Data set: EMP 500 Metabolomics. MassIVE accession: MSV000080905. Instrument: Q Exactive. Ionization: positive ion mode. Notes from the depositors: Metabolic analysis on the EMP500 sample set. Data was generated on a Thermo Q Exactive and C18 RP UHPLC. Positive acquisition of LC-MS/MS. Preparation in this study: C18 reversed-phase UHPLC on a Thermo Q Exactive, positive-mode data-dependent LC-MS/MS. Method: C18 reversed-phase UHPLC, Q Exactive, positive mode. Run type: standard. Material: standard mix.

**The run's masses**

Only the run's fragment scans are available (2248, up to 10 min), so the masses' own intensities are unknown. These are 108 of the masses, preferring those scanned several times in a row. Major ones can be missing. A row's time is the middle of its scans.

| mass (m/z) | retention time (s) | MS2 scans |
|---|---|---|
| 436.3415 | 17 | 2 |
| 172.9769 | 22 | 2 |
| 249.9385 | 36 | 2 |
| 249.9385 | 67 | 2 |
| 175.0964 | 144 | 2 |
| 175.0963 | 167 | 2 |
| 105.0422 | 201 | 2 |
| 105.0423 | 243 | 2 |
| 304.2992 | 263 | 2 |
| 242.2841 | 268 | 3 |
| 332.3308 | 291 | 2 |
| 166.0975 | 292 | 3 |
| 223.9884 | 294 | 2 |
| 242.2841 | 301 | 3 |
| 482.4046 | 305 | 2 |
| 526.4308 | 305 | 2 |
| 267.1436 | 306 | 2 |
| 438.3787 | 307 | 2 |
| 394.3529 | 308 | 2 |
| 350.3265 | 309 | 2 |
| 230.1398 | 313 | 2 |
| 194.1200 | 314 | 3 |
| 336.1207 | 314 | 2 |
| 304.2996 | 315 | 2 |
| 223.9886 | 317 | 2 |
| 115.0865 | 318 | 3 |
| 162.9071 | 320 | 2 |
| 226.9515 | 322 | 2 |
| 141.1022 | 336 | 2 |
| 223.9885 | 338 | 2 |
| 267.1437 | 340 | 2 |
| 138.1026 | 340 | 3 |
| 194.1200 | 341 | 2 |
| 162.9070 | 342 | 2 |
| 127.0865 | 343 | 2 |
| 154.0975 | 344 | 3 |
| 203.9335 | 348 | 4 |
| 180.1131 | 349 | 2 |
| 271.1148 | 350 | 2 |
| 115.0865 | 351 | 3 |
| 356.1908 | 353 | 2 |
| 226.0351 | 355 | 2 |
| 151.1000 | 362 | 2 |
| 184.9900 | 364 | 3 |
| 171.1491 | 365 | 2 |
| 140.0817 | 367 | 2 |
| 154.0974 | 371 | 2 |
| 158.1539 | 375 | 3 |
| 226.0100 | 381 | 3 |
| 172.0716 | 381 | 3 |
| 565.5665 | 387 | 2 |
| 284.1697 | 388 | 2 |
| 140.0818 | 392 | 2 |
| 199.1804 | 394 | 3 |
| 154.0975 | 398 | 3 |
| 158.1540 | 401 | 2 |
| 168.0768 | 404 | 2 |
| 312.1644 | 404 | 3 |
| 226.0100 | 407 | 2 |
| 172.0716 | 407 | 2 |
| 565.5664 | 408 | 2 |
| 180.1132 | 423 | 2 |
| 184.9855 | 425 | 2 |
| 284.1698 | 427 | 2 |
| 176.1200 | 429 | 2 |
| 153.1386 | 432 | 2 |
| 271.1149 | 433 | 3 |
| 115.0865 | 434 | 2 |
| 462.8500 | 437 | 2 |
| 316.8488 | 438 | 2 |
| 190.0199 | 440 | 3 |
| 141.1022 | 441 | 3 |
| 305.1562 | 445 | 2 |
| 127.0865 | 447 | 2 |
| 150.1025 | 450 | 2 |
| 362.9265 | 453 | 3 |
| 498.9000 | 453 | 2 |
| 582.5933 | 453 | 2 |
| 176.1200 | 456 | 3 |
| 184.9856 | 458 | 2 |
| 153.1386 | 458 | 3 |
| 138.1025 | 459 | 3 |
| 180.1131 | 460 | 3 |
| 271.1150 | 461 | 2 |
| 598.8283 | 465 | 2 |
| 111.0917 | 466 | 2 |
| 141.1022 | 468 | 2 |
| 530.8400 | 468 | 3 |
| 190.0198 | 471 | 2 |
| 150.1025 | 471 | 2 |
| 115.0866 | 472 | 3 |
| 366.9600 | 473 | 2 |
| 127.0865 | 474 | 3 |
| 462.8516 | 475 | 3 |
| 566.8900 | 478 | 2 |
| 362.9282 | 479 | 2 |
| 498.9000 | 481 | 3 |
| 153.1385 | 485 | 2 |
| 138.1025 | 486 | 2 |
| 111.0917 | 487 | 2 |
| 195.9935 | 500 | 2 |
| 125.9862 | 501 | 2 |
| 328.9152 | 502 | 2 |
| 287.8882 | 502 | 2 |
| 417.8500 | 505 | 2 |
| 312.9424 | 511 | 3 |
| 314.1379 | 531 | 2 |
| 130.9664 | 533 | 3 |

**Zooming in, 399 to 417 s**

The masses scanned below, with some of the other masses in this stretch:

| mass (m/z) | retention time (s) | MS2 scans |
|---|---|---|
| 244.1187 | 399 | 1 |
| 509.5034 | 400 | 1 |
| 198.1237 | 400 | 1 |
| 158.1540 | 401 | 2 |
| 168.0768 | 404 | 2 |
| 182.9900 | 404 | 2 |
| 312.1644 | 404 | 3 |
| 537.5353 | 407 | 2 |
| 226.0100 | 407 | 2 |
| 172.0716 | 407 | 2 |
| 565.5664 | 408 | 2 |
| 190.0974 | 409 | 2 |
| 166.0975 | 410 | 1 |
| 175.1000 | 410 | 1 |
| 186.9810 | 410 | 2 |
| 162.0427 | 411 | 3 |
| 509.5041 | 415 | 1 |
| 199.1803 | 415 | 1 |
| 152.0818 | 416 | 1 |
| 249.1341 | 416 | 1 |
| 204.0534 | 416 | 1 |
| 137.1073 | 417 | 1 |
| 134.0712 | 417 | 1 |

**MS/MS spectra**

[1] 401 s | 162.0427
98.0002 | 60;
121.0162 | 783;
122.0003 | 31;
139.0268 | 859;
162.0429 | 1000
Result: Likely calcium adduct ion: CaC2H10N4O2+. (p = 0.67)

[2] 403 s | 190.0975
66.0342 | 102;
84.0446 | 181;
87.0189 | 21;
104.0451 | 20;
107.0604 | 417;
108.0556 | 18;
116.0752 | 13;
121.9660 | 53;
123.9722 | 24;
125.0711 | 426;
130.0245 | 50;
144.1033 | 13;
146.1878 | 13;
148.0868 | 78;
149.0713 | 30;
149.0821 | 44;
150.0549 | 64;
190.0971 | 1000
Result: Ion C10H12N3O+, likely [M+H]+ of C10H11N3O; structure open. (p = 0.90).
Ranked candidates for C10H11N3O [M+H]+: Cc1cc(C)n2c(=O)cc(C)nc2n1 (in silico): 20%; not listed: 80%
Fragment ions: 66.0342 = C4H4N+; 84.0446 = C4H6NO+; 107.0604 = C6H7N2+ (loss of C4H5NO); 108.0556 = C5H6N3+ (loss of C5H6O); 125.0711 = C6H9N2O+ (loss of C4H3N); 148.0868 = C8H10N3+ (loss of C2H2O); 149.0713 = C8H9N2O+ (loss of C2H3N); 190.0971 = precursor

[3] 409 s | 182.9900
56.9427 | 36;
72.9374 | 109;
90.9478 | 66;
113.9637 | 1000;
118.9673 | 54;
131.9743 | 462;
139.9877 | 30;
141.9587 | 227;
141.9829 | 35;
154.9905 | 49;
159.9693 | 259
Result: Reads as inorganic or metal-containing ion. (p = 0.80)

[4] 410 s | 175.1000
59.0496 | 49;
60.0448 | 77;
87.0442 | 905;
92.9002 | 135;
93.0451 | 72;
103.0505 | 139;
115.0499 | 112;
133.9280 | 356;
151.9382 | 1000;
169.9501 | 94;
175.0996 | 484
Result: By mass alone: 93.0451 C5H5N2+.

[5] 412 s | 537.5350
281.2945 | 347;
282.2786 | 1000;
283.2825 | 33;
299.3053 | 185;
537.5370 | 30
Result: [M+H]+ of C34H68N2O2; probably N-[2-(hexadecanoylamino)ethyl]hexadecanamide, CCCCCCCCCCCCCCCC(=O)NCCNC(=O)CCCCCCCCCCCCCCC or a near isomer. (p = 0.73).
Fragment ions: 281.2945 = C18H37N2+; 282.2786 = C18H36NO+; 299.3053 = C18H39N2O+; 537.5370 = precursor

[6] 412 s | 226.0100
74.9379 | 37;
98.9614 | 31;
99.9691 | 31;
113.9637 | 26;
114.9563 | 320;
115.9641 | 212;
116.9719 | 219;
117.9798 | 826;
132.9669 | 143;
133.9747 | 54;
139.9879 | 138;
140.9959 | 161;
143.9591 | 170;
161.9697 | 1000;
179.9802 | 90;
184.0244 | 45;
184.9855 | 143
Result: Reads as inorganic or metal-containing ion. (p = 0.80)

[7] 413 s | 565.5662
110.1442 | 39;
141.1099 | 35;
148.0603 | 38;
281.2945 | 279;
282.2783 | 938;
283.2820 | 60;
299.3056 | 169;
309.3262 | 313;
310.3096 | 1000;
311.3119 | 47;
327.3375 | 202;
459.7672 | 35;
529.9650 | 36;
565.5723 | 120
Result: [M+H]+ of C36H72N2O2; probably N-[2-(hexadecanoylamino)ethyl]octadecanamide, CCCCCCCCCCCCCCCCCC(=O)NCCNC(=O)CCCCCCCCCCCCCCC or a near isomer. (p = 0.73). Class: Fatty Acyls.
Fragment ions: 281.2945 = C18H37N2+; 282.2783 = C18H36NO+; 299.3056 = C18H39N2O+; 309.3262 = C20H41N2+; 310.3096 = C20H40NO+; 327.3375 = C20H43N2O+; 565.5723 = precursor

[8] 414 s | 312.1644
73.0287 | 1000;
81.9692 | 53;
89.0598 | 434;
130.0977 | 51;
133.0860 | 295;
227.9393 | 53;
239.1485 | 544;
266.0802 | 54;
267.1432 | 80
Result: Ion C12H26NO8+, likely [M+NH4]+ of C12H22O8; structure open. (p = 0.79).
Ranked candidates for C12H22O8 [M+NH4]+: O=COCCOCCOCCOCCOCCOC=O (in silico): 16%; O=C(O)CCOCCOCCOCCOCCC(=O)O: 5%; not listed: 79%
Fragment ions: 73.0287 = C3H5O2+; 89.0598 = C4H9O2+; 133.0860 = C6H13O3+; 239.1485 = C10H23O6+ (loss of C2H3NO2); 267.1432 = C11H23O7+ (loss of CH3NO)

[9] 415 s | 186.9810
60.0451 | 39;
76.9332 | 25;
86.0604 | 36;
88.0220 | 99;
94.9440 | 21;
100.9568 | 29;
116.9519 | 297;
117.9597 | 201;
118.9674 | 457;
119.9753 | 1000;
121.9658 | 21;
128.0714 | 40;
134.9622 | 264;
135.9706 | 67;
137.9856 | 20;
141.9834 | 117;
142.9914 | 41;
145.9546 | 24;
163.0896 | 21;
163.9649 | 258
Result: Reads as inorganic or metal-containing ion. (p = 0.80)

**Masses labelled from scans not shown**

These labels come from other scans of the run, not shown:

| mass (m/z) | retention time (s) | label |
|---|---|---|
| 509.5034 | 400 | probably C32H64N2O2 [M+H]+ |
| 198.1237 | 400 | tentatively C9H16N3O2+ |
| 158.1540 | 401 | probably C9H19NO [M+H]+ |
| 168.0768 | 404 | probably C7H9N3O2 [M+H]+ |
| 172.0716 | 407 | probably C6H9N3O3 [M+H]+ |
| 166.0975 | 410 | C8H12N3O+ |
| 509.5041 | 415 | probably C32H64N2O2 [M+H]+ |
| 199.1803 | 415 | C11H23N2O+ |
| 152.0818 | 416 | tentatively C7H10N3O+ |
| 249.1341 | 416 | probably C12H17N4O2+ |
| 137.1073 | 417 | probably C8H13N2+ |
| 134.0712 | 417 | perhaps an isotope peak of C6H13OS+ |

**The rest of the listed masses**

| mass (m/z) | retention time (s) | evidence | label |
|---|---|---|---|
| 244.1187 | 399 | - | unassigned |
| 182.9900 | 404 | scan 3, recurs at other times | probably an inorganic or metal-containing ion (perhaps background, or a peak's tail) |
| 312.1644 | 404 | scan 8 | probably C12H22O8 [M+NH4]+ |
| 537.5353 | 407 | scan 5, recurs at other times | likely N-[2-(hexadecanoylamino)ethyl]hexadecanamide or an isomer, C34H68N2O2 [M+H]+, usually a lab contaminant (perhaps background, or a peak's tail) |
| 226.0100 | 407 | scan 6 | probably an inorganic or metal-containing ion |
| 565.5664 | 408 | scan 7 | likely N-[2-(hexadecanoylamino)ethyl]octadecanamide or an isomer, C36H72N2O2 [M+H]+, usually a lab contaminant |
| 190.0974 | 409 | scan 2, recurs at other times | probably C10H11N3O [M+H]+ (perhaps background, or a peak's tail) |
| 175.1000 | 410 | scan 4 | unassigned |
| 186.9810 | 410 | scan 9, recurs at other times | probably an inorganic or metal-containing ion (perhaps background, or a peak's tail) |
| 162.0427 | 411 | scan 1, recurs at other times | probably a calcium adduct ion (perhaps background, or a peak's tail) |
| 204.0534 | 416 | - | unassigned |